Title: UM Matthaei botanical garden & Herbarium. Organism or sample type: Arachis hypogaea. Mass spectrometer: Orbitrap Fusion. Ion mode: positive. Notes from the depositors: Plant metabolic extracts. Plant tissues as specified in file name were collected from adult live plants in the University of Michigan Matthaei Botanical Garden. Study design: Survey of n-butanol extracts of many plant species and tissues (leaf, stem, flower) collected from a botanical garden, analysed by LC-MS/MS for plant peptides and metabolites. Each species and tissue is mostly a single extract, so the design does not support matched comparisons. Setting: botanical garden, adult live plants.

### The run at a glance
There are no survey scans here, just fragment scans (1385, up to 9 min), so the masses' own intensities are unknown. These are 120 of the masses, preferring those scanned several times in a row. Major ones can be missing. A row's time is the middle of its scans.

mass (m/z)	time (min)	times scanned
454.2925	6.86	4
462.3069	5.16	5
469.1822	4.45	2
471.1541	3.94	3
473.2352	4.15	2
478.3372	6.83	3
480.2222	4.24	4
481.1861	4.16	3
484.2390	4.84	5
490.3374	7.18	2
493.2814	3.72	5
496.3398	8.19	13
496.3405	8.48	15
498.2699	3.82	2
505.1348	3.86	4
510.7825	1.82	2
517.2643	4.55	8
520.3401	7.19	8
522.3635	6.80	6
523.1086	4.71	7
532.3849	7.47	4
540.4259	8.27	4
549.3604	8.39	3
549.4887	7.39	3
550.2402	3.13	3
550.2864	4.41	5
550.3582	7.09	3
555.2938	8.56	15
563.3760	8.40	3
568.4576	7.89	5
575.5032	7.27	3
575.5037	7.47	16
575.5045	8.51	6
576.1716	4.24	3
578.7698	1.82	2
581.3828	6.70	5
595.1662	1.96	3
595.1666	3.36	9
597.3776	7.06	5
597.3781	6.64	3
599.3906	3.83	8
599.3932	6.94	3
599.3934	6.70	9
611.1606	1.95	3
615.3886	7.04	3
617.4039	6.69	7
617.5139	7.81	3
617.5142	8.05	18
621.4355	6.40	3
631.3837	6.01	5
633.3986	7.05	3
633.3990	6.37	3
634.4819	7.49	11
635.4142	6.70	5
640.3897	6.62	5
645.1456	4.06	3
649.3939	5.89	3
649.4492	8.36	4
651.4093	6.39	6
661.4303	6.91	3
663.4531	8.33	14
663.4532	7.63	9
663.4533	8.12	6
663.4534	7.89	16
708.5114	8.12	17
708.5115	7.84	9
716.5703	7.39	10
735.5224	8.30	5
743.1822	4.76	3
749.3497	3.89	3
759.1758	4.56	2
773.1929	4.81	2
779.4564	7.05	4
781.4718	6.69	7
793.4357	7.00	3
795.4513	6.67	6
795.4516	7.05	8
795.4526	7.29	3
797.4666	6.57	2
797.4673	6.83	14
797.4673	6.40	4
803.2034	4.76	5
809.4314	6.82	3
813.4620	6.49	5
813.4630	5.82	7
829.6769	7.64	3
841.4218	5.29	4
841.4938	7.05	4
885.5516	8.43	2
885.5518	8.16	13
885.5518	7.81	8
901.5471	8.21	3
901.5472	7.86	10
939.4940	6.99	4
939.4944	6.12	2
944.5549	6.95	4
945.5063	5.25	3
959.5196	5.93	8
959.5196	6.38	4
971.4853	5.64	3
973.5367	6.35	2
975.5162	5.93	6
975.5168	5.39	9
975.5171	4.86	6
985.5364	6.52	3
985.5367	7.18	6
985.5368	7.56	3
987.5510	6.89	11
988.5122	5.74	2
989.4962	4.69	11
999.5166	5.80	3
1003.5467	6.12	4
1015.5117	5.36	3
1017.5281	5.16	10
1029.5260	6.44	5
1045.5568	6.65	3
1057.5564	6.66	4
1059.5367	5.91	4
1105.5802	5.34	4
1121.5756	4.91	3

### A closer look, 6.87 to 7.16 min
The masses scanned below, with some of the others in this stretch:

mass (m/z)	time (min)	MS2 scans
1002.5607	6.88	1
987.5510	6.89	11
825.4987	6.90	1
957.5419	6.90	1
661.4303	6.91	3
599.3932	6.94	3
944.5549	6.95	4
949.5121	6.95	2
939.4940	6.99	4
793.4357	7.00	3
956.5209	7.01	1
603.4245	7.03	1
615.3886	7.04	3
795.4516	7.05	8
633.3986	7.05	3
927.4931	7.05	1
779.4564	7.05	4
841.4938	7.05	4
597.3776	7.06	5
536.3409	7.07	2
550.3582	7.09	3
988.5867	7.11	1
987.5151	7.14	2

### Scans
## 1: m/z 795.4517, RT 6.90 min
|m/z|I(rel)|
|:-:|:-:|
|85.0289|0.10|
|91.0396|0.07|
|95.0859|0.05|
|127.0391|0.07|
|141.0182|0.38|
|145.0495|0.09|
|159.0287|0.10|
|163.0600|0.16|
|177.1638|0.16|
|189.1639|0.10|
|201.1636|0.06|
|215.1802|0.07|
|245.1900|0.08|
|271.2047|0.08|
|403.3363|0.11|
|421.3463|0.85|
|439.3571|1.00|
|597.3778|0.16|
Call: Ion C42H67O14+, likely [M+H]+ of C42H66O14; structure open.
Structure candidates for C42H66O14 [M+H]+, most likely first:
- 0.11 CC1(C)CC(=O)C2(C)CCC3(C)C(=CCC4C5(C)CCC(OC6OC(C(=O)O)C(O)C(O)C6OC6OC(CO)C(O)C(O)C6O)C(C)(CO)C5CCC43C)C2C1
- 0.89 not listed
Peak assignments:
- m/z 85.0289 C4H5O2+
- m/z 91.0396 C3H7O3+
- m/z 95.0859 C7H11+
- m/z 127.0391 C6H7O3+
- m/z 141.0182 C6H5O4+
- m/z 145.0495 C6H9O4+
- m/z 159.0287 C6H7O5+
- m/z 163.0600 C6H11O5+
- m/z 177.1638 C13H21+
- m/z 201.1636 C15H21+
- m/z 215.1802 C16H23+
- m/z 245.1900 C17H25O+
- m/z 271.2047 C19H27O+
- m/z 403.3363 C30H43+
- m/z 421.3463 C30H45O+
- m/z 439.3571 C30H47O2+
- m/z 597.3778 C36H53O7+

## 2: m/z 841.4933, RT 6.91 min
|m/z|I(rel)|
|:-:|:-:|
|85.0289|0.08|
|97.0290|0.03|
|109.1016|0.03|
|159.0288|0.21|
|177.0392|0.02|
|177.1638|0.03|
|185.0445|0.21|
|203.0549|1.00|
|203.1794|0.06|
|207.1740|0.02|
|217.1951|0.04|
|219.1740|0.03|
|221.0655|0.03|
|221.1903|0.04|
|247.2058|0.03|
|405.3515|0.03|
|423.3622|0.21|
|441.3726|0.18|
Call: Ion formula C44H73O15+; adduct and structure open.
Peak assignments:
- m/z 85.0289 C4H5O2+
- m/z 159.0288 C6H7O5+
- m/z 185.0445 C8H9O5+
- m/z 203.0549 C8H11O6+
- m/z 203.1794 C15H23+
- m/z 423.3622 C30H47O+
- m/z 441.3726 C30H49O2+

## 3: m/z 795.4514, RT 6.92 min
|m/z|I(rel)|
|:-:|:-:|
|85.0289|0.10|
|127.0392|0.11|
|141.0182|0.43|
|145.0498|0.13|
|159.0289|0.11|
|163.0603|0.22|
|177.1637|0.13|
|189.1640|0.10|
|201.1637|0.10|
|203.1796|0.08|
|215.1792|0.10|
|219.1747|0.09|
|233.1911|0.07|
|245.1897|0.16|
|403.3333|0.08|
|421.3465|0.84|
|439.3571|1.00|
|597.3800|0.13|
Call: Ion C42H67O14+, likely [M+H]+ of C42H66O14; structure open.
Structure candidates for C42H66O14 [M+H]+, most likely first:
- 0.11 CC1(C)CC(=O)C2(C)CCC3(C)C(=CCC4C5(C)CCC(OC6OC(C(=O)O)C(O)C(O)C6OC6OC(CO)C(O)C(O)C6O)C(C)(CO)C5CCC43C)C2C1
- 0.89 not listed
Peak assignments:
- m/z 85.0289 C4H5O2+
- m/z 127.0392 C6H7O3+
- m/z 141.0182 C6H5O4+
- m/z 145.0498 C6H9O4+
- m/z 159.0289 C6H7O5+
- m/z 163.0603 C6H11O5+
- m/z 177.1637 C13H21+
- m/z 201.1637 C15H21+
- m/z 203.1796 C15H23+
- m/z 215.1792 C16H23+
- m/z 219.1747 C15H23O+
- m/z 233.1911 C16H25O+
- m/z 245.1897 C17H25O+
- m/z 421.3465 C30H45O+
- m/z 439.3571 C30H47O2+
- m/z 597.3800 C36H53O7+

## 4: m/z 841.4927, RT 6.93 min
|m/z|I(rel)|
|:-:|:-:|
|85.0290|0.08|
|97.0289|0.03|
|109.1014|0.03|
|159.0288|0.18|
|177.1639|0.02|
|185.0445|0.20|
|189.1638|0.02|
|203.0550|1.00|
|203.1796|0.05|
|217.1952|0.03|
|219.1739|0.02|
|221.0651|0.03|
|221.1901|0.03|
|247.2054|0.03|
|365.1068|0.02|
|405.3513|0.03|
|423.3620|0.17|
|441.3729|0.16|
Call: Ion formula C44H73O15+; adduct and structure open.
Peak assignments:
- m/z 85.0290 C4H5O2+
- m/z 159.0288 C6H7O5+
- m/z 185.0445 C8H9O5+
- m/z 203.0550 C8H11O6+
- m/z 203.1796 C15H23+
- m/z 423.3620 C30H47O+
- m/z 441.3729 C30H49O2+

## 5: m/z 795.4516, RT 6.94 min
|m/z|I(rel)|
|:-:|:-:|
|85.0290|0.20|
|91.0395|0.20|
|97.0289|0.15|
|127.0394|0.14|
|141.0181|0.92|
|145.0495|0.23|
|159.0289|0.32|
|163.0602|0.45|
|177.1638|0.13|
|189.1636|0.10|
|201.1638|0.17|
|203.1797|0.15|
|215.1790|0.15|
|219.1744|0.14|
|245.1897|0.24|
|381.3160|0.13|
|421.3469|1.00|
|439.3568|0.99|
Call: Ion C42H67O14+, likely [M+H]+ of C42H66O14; structure open.
Structure candidates for C42H66O14 [M+H]+, most likely first:
- 0.11 CC1(C)CC(=O)C2(C)CCC3(C)C(=CCC4C5(C)CCC(OC6OC(C(=O)O)C(O)C(O)C6OC6OC(CO)C(O)C(O)C6O)C(C)(CO)C5CCC43C)C2C1
- 0.89 not listed
Peak assignments:
- m/z 85.0290 C4H5O2+
- m/z 91.0395 C3H7O3+
- m/z 97.0289 C5H5O2+
- m/z 127.0394 C6H7O3+
- m/z 141.0181 C6H5O4+
- m/z 145.0495 C6H9O4+
- m/z 159.0289 C6H7O5+
- m/z 163.0602 C6H11O5+
- m/z 177.1638 C13H21+
- m/z 201.1638 C15H21+
- m/z 203.1797 C15H23+
- m/z 215.1790 C16H23+
- m/z 219.1744 C15H23O+
- m/z 245.1897 C17H25O+
- m/z 381.3160 C27H41O+
- m/z 421.3469 C30H45O+
- m/z 439.3568 C30H47O2+

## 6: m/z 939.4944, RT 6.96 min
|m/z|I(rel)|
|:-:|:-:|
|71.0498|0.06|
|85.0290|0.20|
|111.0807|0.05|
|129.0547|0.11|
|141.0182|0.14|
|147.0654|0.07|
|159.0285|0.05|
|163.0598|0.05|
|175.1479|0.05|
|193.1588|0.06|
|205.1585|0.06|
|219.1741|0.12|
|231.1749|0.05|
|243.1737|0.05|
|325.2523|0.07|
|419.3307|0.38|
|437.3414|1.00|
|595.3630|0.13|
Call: Ion formula C48H75O18+; adduct and structure open.
Peak assignments:
- m/z 71.0498 C4H7O+
- m/z 85.0290 C4H5O2+
- m/z 111.0807 C7H11O+
- m/z 129.0547 C6H9O3+
- m/z 141.0182 C6H5O4+
- m/z 147.0654 C6H11O4+
- m/z 159.0285 C6H7O5+
- m/z 163.0598 C6H11O5+
- m/z 175.1479 C13H19+
- m/z 193.1588 C13H21O+
- m/z 205.1585 C14H21O+
- m/z 219.1741 C15H23O+
- m/z 231.1749 C16H23O+
- m/z 243.1737 C17H23O+
- m/z 325.2523 C23H33O+
- m/z 419.3307 C30H43O+
- m/z 437.3414 C30H45O2+
- m/z 595.3630 C36H51O7+

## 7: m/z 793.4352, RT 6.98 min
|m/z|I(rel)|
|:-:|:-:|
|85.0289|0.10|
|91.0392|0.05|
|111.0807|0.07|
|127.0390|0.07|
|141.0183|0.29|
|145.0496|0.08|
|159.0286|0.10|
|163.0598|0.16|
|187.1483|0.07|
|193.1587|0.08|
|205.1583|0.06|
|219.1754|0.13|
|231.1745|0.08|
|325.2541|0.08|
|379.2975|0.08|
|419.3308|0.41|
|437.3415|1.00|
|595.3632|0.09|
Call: Ion formula C42H65O14+; adduct and structure open.
Peak assignments:
- m/z 85.0289 C4H5O2+
- m/z 91.0392 C3H7O3+
- m/z 111.0807 C7H11O+
- m/z 127.0390 C6H7O3+
- m/z 141.0183 C6H5O4+
- m/z 145.0496 C6H9O4+
- m/z 159.0286 C6H7O5+
- m/z 163.0598 C6H11O5+
- m/z 187.1483 C14H19+
- m/z 193.1587 C13H21O+
- m/z 205.1583 C14H21O+
- m/z 219.1754 C15H23O+
- m/z 231.1745 C16H23O+
- m/z 325.2541 C23H33O+
- m/z 419.3308 C30H43O+
- m/z 437.3415 C30H45O2+
- m/z 595.3632 C36H51O7+

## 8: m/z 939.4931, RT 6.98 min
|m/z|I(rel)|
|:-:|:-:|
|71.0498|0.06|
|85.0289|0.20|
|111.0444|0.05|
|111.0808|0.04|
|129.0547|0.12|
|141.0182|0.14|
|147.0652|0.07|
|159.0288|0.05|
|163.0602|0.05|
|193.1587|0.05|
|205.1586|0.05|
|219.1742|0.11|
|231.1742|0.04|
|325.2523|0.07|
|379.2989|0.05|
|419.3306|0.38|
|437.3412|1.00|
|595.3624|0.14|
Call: Ion formula C48H75O18+; adduct and structure open.
Peak assignments:
- m/z 71.0498 C4H7O+
- m/z 85.0289 C4H5O2+
- m/z 111.0444 C6H7O2+
- m/z 111.0808 C7H11O+
- m/z 129.0547 C6H9O3+
- m/z 141.0182 C6H5O4+
- m/z 147.0652 C6H11O4+
- m/z 159.0288 C6H7O5+
- m/z 163.0602 C6H11O5+
- m/z 193.1587 C13H21O+
- m/z 205.1586 C14H21O+
- m/z 219.1742 C15H23O+
- m/z 231.1742 C16H23O+
- m/z 325.2523 C23H33O+
- m/z 379.2989 C27H39O+
- m/z 419.3306 C30H43O+
- m/z 437.3412 C30H45O2+
- m/z 595.3624 C36H51O7+

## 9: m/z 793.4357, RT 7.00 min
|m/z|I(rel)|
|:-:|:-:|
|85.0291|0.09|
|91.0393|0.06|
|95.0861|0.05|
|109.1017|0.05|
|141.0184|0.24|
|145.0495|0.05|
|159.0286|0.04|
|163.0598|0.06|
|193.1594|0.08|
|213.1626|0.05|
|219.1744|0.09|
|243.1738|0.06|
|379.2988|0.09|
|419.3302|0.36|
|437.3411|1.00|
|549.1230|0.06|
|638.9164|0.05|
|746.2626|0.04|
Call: Ion formula C42H65O14+; adduct and structure open.
Peak assignments:
- m/z 85.0291 C4H5O2+
- m/z 91.0393 C3H7O3+
- m/z 95.0861 C7H11+
- m/z 109.1017 C8H13+
- m/z 141.0184 C6H5O4+
- m/z 145.0495 C6H9O4+
- m/z 163.0598 C6H11O5+
- m/z 193.1594 C13H21O+
- m/z 219.1744 C15H23O+
- m/z 243.1738 C17H23O+
- m/z 379.2988 C27H39O+
- m/z 419.3302 C30H43O+
- m/z 437.3411 C30H45O2+

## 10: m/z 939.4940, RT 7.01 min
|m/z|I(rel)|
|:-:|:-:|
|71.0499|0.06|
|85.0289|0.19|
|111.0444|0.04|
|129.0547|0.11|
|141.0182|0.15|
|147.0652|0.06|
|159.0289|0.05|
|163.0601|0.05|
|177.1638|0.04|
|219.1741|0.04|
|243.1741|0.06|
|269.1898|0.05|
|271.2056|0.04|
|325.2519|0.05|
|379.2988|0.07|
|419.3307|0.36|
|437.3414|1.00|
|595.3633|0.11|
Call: Ion formula C48H75O18+; adduct and structure open.
Peak assignments:
- m/z 71.0499 C4H7O+
- m/z 85.0289 C4H5O2+
- m/z 111.0444 C6H7O2+
- m/z 129.0547 C6H9O3+
- m/z 141.0182 C6H5O4+
- m/z 147.0652 C6H11O4+
- m/z 159.0289 C6H7O5+
- m/z 163.0601 C6H11O5+
- m/z 177.1638 C13H21+
- m/z 243.1741 C17H23O+
- m/z 269.1898 C19H25O+
- m/z 325.2519 C23H33O+
- m/z 379.2988 C27H39O+
- m/z 419.3307 C30H43O+
- m/z 437.3414 C30H45O2+
- m/z 595.3633 C36H51O7+

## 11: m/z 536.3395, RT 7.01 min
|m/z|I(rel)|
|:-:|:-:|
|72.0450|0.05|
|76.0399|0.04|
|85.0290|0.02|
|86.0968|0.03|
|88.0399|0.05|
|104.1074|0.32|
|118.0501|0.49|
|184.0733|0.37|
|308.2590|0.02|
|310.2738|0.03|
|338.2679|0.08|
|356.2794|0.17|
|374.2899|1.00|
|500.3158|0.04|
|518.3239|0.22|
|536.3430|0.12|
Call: Candidate ion formulas, none certain: C30H50NO5S+ 0.21. Low-mass fragments fit 118.0501 C4H8NO3+, 104.1074 C5H14NO+, 88.0399 C3H6NO2+, 72.0450 C3H6NO+. Commonly read as 104.1074 (choline), though other structures fit.

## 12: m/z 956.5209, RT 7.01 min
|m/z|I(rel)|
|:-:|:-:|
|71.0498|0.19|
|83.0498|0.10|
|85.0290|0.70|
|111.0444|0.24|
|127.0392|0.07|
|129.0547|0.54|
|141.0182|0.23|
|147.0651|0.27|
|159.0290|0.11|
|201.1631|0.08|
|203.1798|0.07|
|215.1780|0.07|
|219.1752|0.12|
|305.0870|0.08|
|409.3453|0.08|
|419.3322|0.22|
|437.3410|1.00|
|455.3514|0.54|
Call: Ion C48H78NO18+, likely [M+NH4]+ of C48H74O18; structure open.
Peak assignments:
- m/z 71.0498 C4H7O+
- m/z 83.0498 C5H7O+
- m/z 85.0290 C4H5O2+
- m/z 111.0444 C6H7O2+
- m/z 127.0392 C6H7O3+
- m/z 129.0547 C6H9O3+
- m/z 141.0182 C6H5O4+
- m/z 147.0651 C6H11O4+
- m/z 159.0290 C6H7O5+
- m/z 201.1631 C15H21+
- m/z 203.1798 C15H23+
- m/z 219.1752 C15H23O+
- m/z 305.0870 C12H17O9+
- m/z 409.3453 C29H45O+
- m/z 419.3322 C30H43O+
- m/z 437.3410 C30H45O2+
- m/z 455.3514 C30H47O3+

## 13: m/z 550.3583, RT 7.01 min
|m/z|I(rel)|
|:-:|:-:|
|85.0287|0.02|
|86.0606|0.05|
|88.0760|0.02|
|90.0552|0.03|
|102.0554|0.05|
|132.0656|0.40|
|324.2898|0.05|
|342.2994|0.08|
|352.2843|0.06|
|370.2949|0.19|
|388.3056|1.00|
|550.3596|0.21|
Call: Ion C27H52NO10+, likely [M+H]+ of C27H51NO10; structure open.
Peak assignments:
- m/z 86.0606 C4H8NO+
- m/z 102.0554 C4H8NO2+
- m/z 132.0656 C5H10NO3+
- m/z 324.2898 C20H38NO2+
- m/z 342.2994 C20H40NO3+
- m/z 352.2843 C21H38NO3+
- m/z 370.2949 C21H40NO4+
- m/z 388.3056 C21H42NO5+
- m/z 550.3596 precursor

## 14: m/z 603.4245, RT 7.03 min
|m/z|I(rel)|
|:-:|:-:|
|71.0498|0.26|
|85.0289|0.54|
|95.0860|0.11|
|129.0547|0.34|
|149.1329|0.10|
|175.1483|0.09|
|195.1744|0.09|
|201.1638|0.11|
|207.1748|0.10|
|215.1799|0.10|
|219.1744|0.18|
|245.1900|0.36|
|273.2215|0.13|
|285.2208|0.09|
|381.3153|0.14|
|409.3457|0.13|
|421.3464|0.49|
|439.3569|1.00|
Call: Ion C36H59O7+, likely [M+H]+ of C36H58O7; structure open. Class: Prenol lipids.
Peak assignments:
- m/z 71.0498 C4H7O+
- m/z 85.0289 C4H5O2+
- m/z 95.0860 C7H11+
- m/z 129.0547 C6H9O3+
- m/z 149.1329 C11H17+
- m/z 175.1483 C13H19+
- m/z 195.1744 C13H23O+
- m/z 201.1638 C15H21+
- m/z 207.1748 C14H23O+
- m/z 215.1799 C16H23+
- m/z 219.1744 C15H23O+
- m/z 245.1900 C17H25O+
- m/z 273.2215 C19H29O+
- m/z 285.2208 C20H29O+
- m/z 381.3153 C27H41O+
- m/z 409.3457 C29H45O+
- m/z 421.3464 C30H45O+
- m/z 439.3569 C30H47O2+

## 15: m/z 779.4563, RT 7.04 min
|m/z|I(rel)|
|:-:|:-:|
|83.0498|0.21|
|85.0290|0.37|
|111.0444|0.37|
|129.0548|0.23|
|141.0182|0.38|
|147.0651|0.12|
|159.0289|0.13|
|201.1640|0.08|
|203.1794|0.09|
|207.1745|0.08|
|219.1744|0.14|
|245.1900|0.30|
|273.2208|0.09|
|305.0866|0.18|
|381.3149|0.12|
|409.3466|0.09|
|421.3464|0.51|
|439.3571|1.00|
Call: Ion C42H67O13+, likely [M+H]+ of C42H66O13; structure open. Class: Prenol lipids.
Peak assignments:
- m/z 83.0498 C5H7O+
- m/z 85.0290 C4H5O2+
- m/z 111.0444 C6H7O2+
- m/z 129.0548 C6H9O3+
- m/z 141.0182 C6H5O4+
- m/z 147.0651 C6H11O4+
- m/z 159.0289 C6H7O5+
- m/z 201.1640 C15H21+
- m/z 203.1794 C15H23+
- m/z 207.1745 C14H23O+
- m/z 219.1744 C15H23O+
- m/z 245.1900 C17H25O+
- m/z 273.2208 C19H29O+
- m/z 305.0866 C12H17O9+
- m/z 381.3149 C27H41O+
- m/z 409.3466 C29H45O+
- m/z 421.3464 C30H45O+
- m/z 439.3571 C30H47O2+

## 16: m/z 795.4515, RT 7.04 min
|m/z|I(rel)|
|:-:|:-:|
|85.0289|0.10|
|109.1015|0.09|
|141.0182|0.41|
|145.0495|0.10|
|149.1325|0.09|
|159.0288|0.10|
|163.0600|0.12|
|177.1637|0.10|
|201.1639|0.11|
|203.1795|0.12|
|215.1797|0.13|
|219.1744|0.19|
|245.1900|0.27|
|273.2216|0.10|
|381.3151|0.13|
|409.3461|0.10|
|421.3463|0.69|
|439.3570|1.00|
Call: Ion C42H67O14+, likely [M+H]+ of C42H66O14; structure open.
Structure candidates for C42H66O14 [M+H]+, most likely first:
- 0.11 CC1(C)CC(=O)C2(C)CCC3(C)C(=CCC4C5(C)CCC(OC6OC(C(=O)O)C(O)C(O)C6OC6OC(CO)C(O)C(O)C6O)C(C)(CO)C5CCC43C)C2C1
- 0.89 not listed
Peak assignments:
- m/z 85.0289 C4H5O2+
- m/z 109.1015 C8H13+
- m/z 141.0182 C6H5O4+
- m/z 145.0495 C6H9O4+
- m/z 149.1325 C11H17+
- m/z 159.0288 C6H7O5+
- m/z 163.0600 C6H11O5+
- m/z 177.1637 C13H21+
- m/z 201.1639 C15H21+
- m/z 203.1795 C15H23+
- m/z 215.1797 C16H23+
- m/z 219.1744 C15H23O+
- m/z 245.1900 C17H25O+
- m/z 273.2216 C19H29O+
- m/z 381.3151 C27H41O+
- m/z 409.3461 C29H45O+
- m/z 421.3463 C30H45O+
- m/z 439.3570 C30H47O2+

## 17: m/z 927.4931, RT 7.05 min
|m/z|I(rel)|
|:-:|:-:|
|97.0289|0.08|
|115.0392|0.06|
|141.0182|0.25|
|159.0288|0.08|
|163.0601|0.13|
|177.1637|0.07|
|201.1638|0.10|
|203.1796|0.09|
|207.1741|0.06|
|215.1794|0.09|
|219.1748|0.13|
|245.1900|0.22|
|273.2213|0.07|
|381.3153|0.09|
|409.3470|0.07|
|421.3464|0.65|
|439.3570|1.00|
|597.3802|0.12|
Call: Ion C47H75O18+, likely [M+H]+ of C47H74O18; structure open.
Peak assignments:
- m/z 97.0289 C5H5O2+
- m/z 115.0392 C5H7O3+
- m/z 141.0182 C6H5O4+
- m/z 159.0288 C6H7O5+
- m/z 163.0601 C6H11O5+
- m/z 177.1637 C13H21+
- m/z 201.1638 C15H21+
- m/z 203.1796 C15H23+
- m/z 207.1741 C14H23O+
- m/z 215.1794 C16H23+
- m/z 219.1748 C15H23O+
- m/z 245.1900 C17H25O+
- m/z 273.2213 C19H29O+
- m/z 381.3153 C27H41O+
- m/z 409.3470 C29H45O+
- m/z 421.3464 C30H45O+
- m/z 439.3570 C30H47O2+
- m/z 597.3802 C36H53O7+

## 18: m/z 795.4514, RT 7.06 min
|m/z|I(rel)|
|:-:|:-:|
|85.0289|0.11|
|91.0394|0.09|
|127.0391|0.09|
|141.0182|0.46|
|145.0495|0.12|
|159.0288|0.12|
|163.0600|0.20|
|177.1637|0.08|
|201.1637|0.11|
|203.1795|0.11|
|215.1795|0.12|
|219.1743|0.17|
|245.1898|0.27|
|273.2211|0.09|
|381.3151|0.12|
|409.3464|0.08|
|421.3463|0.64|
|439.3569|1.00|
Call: Ion C42H67O14+, likely [M+H]+ of C42H66O14; structure open.
Structure candidates for C42H66O14 [M+H]+, most likely first:
- 0.11 CC1(C)CC(=O)C2(C)CCC3(C)C(=CCC4C5(C)CCC(OC6OC(C(=O)O)C(O)C(O)C6OC6OC(CO)C(O)C(O)C6O)C(C)(CO)C5CCC43C)C2C1
- 0.89 not listed
Peak assignments:
- m/z 85.0289 C4H5O2+
- m/z 91.0394 C3H7O3+
- m/z 127.0391 C6H7O3+
- m/z 141.0182 C6H5O4+
- m/z 145.0495 C6H9O4+
- m/z 159.0288 C6H7O5+
- m/z 163.0600 C6H11O5+
- m/z 177.1637 C13H21+
- m/z 201.1637 C15H21+
- m/z 203.1795 C15H23+
- m/z 215.1795 C16H23+
- m/z 219.1743 C15H23O+
- m/z 245.1898 C17H25O+
- m/z 273.2211 C19H29O+
- m/z 381.3151 C27H41O+
- m/z 409.3464 C29H45O+
- m/z 421.3463 C30H45O+
- m/z 439.3569 C30H47O2+

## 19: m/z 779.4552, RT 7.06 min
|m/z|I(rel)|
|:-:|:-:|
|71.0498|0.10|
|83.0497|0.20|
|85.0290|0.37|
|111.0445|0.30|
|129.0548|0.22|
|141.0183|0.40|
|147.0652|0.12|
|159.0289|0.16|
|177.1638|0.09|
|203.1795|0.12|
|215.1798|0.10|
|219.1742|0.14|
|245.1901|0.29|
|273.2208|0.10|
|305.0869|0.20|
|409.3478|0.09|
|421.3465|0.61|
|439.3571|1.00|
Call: Ion C42H67O13+, likely [M+H]+ of C42H66O13; structure open. Class: Prenol lipids.
Peak assignments:
- m/z 71.0498 C4H7O+
- m/z 83.0497 C5H7O+
- m/z 85.0290 C4H5O2+
- m/z 111.0445 C6H7O2+
- m/z 129.0548 C6H9O3+
- m/z 141.0183 C6H5O4+
- m/z 147.0652 C6H11O4+
- m/z 159.0289 C6H7O5+
- m/z 177.1638 C13H21+
- m/z 203.1795 C15H23+
- m/z 215.1798 C16H23+
- m/z 219.1742 C15H23O+
- m/z 245.1901 C17H25O+
- m/z 273.2208 C19H29O+
- m/z 305.0869 C12H17O9+
- m/z 409.3478 C29H45O+
- m/z 421.3465 C30H45O+
- m/z 439.3571 C30H47O2+

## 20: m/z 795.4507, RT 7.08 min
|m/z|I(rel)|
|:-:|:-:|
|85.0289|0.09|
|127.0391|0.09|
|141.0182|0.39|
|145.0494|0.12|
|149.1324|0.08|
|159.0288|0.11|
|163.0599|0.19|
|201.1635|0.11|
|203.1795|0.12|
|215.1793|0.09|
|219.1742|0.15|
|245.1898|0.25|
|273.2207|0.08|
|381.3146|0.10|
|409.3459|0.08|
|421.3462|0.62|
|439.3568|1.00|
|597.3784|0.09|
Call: Ion C42H67O14+, likely [M+H]+ of C42H66O14; structure open.
Structure candidates for C42H66O14 [M+H]+, most likely first:
- 0.11 CC1(C)CC(=O)C2(C)CCC3(C)C(=CCC4C5(C)CCC(OC6OC(C(=O)O)C(O)C(O)C6OC6OC(CO)C(O)C(O)C6O)C(C)(CO)C5CCC43C)C2C1
- 0.89 not listed
Peak assignments:
- m/z 85.0289 C4H5O2+
- m/z 127.0391 C6H7O3+
- m/z 141.0182 C6H5O4+
- m/z 145.0494 C6H9O4+
- m/z 149.1324 C11H17+
- m/z 159.0288 C6H7O5+
- m/z 163.0599 C6H11O5+
- m/z 201.1635 C15H21+
- m/z 203.1795 C15H23+
- m/z 215.1793 C16H23+
- m/z 219.1742 C15H23O+
- m/z 245.1898 C17H25O+
- m/z 273.2207 C19H29O+
- m/z 381.3146 C27H41O+
- m/z 409.3459 C29H45O+
- m/z 421.3462 C30H45O+
- m/z 439.3568 C30H47O2+
- m/z 597.3784 C36H53O7+

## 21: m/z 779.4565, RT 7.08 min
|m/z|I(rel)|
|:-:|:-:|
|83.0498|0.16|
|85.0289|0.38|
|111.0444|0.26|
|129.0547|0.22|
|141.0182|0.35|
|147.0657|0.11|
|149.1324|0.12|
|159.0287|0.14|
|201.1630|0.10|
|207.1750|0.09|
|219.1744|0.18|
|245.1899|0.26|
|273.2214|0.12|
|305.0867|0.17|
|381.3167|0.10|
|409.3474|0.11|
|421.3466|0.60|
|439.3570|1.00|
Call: Ion C42H67O13+, likely [M+H]+ of C42H66O13; structure open. Class: Prenol lipids.
Peak assignments:
- m/z 83.0498 C5H7O+
- m/z 85.0289 C4H5O2+
- m/z 111.0444 C6H7O2+
- m/z 129.0547 C6H9O3+
- m/z 141.0182 C6H5O4+
- m/z 147.0657 C6H11O4+
- m/z 149.1324 C11H17+
- m/z 159.0287 C6H7O5+
- m/z 207.1750 C14H23O+
- m/z 219.1744 C15H23O+
- m/z 245.1899 C17H25O+
- m/z 273.2214 C19H29O+
- m/z 305.0867 C12H17O9+
- m/z 381.3167 C27H41O+
- m/z 409.3474 C29H45O+
- m/z 421.3466 C30H45O+
- m/z 439.3570 C30H47O2+

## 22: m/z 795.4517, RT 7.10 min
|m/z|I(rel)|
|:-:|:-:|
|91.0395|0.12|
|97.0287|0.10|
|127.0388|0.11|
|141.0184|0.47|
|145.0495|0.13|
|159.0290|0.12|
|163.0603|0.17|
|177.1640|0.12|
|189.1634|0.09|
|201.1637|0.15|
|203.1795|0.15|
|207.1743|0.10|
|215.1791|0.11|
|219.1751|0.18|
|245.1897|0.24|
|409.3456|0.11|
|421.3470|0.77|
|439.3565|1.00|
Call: Ion C42H67O14+, likely [M+H]+ of C42H66O14; structure open.
Structure candidates for C42H66O14 [M+H]+, most likely first:
- 0.11 CC1(C)CC(=O)C2(C)CCC3(C)C(=CCC4C5(C)CCC(OC6OC(C(=O)O)C(O)C(O)C6OC6OC(CO)C(O)C(O)C6O)C(C)(CO)C5CCC43C)C2C1
- 0.89 not listed
Peak assignments:
- m/z 91.0395 C3H7O3+
- m/z 97.0287 C5H5O2+
- m/z 127.0388 C6H7O3+
- m/z 141.0184 C6H5O4+
- m/z 145.0495 C6H9O4+
- m/z 159.0290 C6H7O5+
- m/z 163.0603 C6H11O5+
- m/z 177.1640 C13H21+
- m/z 201.1637 C15H21+
- m/z 203.1795 C15H23+
- m/z 207.1743 C14H23O+
- m/z 215.1791 C16H23+
- m/z 219.1751 C15H23O+
- m/z 245.1897 C17H25O+
- m/z 409.3456 C29H45O+
- m/z 421.3470 C30H45O+
- m/z 439.3565 C30H47O2+

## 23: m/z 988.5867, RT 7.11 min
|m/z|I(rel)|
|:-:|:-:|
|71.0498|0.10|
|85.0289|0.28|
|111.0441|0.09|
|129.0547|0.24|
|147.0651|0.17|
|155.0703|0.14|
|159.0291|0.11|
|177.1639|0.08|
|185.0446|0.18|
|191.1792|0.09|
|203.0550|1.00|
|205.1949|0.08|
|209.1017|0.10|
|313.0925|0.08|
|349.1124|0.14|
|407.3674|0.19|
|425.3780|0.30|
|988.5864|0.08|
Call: Best ion formula, uncertain: C50H86NO18+.
Peak assignments:
- m/z 71.0498 C4H7O+
- m/z 85.0289 C4H5O2+
- m/z 111.0441 C6H7O2+
- m/z 129.0547 C6H9O3+
- m/z 147.0651 C6H11O4+
- m/z 155.0703 C8H11O3+
- m/z 159.0291 C6H7O5+
- m/z 177.1639 C13H21+
- m/z 185.0446 C8H9O5+
- m/z 191.1792 C14H23+
- m/z 203.0550 C8H11O6+
- m/z 205.1949 C15H25+
- m/z 209.1017 C8H17O6+
- m/z 313.0925 C14H17O8+
- m/z 349.1124 C14H21O10+
- m/z 407.3674 C30H47+
- m/z 425.3780 C30H49O+
- m/z 988.5864 precursor

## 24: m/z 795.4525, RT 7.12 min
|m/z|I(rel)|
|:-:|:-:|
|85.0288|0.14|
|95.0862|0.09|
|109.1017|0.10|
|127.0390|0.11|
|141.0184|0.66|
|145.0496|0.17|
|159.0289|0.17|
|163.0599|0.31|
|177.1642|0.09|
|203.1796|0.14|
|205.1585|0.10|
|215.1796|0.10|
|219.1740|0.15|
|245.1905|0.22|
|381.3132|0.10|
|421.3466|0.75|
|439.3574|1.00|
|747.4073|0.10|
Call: Ion C42H67O14+, likely [M+H]+ of C42H66O14; structure open.
Structure candidates for C42H66O14 [M+H]+, most likely first:
- 0.11 CC1(C)CC(=O)C2(C)CCC3(C)C(=CCC4C5(C)CCC(OC6OC(C(=O)O)C(O)C(O)C6OC6OC(CO)C(O)C(O)C6O)C(C)(CO)C5CCC43C)C2C1
- 0.89 not listed
Peak assignments:
- m/z 85.0288 C4H5O2+
- m/z 95.0862 C7H11+
- m/z 109.1017 C8H13+
- m/z 127.0390 C6H7O3+
- m/z 141.0184 C6H5O4+
- m/z 145.0496 C6H9O4+
- m/z 159.0289 C6H7O5+
- m/z 163.0599 C6H11O5+
- m/z 177.1642 C13H21+
- m/z 203.1796 C15H23+
- m/z 205.1585 C14H21O+
- m/z 215.1796 C16H23+
- m/z 219.1740 C15H23O+
- m/z 245.1905 C17H25O+
- m/z 421.3466 C30H45O+
- m/z 439.3574 C30H47O2+

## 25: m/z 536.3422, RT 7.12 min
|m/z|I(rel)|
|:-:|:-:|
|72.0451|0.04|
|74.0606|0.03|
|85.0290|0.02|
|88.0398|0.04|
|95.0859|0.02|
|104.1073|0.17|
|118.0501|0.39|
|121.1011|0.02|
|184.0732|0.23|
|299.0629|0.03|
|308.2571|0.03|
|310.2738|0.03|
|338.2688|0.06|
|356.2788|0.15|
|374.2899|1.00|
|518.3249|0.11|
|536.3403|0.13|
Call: Ion C26H50NO10+, likely [M+H]+ of C26H49NO10; structure open.
Peak assignments:
- m/z 72.0451 C3H6NO+
- m/z 88.0398 C3H6NO2+
- m/z 104.1073 C5H14NO+
- m/z 118.0501 C4H8NO3+
- m/z 338.2688 C20H36NO3+
- m/z 356.2788 C20H38NO4+
- m/z 374.2899 C20H40NO5+
- m/z 536.3403 precursor

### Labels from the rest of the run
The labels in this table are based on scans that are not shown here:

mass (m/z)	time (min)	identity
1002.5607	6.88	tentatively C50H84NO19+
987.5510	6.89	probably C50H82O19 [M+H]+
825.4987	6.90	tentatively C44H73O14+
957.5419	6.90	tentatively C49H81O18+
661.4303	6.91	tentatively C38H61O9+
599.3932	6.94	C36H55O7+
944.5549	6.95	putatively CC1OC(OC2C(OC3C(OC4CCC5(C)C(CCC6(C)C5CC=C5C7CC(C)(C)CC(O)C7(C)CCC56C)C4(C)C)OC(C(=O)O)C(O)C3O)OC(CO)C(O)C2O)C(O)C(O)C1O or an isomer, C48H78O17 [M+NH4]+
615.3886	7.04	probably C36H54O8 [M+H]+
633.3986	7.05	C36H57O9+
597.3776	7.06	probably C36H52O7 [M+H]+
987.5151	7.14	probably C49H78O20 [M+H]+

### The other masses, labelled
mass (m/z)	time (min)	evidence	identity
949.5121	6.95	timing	probably [M+Na]+ of the molecule that gives 944.5549 (C48H78O17)
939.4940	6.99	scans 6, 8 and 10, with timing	probably [M+H]+ of the molecule that gives 956.5209 (C48H74O18)
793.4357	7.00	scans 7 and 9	C42H65O14+
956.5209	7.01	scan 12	probably C48H74O18 [M+NH4]+
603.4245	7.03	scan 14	probably C36H58O7 [M+H]+
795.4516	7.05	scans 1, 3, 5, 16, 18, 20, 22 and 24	probably C42H66O14 [M+H]+
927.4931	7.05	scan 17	probably C47H74O18 [M+H]+
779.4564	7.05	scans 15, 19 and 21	probably C42H66O13 [M+H]+
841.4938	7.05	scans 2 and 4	C44H73O15+
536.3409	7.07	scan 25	probably C26H49NO10 [M+H]+
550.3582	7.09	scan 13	probably C27H51NO10 [M+H]+
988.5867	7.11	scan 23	tentatively C50H86NO18+

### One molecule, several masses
- At 6.95 min, 2 masses probably come from one molecule, putatively CC1OC(OC2C(OC3C(OC4CCC5(C)C(CCC6(C)C5CC=C5C7CC(C)(C)CC(O)C7(C)CCC56C)C4(C)C)OC(C(=O)O)C(O)C3O)OC(CO)C(O)C2O)C(O)C(O)C1O or an isomer (C48H78O17): 944.5549 [M+NH4]+ and 949.5121 [M+Na]+.
- At 7.01 min, 2 masses probably come from one molecule, C48H74O18: 956.5209 [M+NH4]+ and 939.4940 [M+H]+.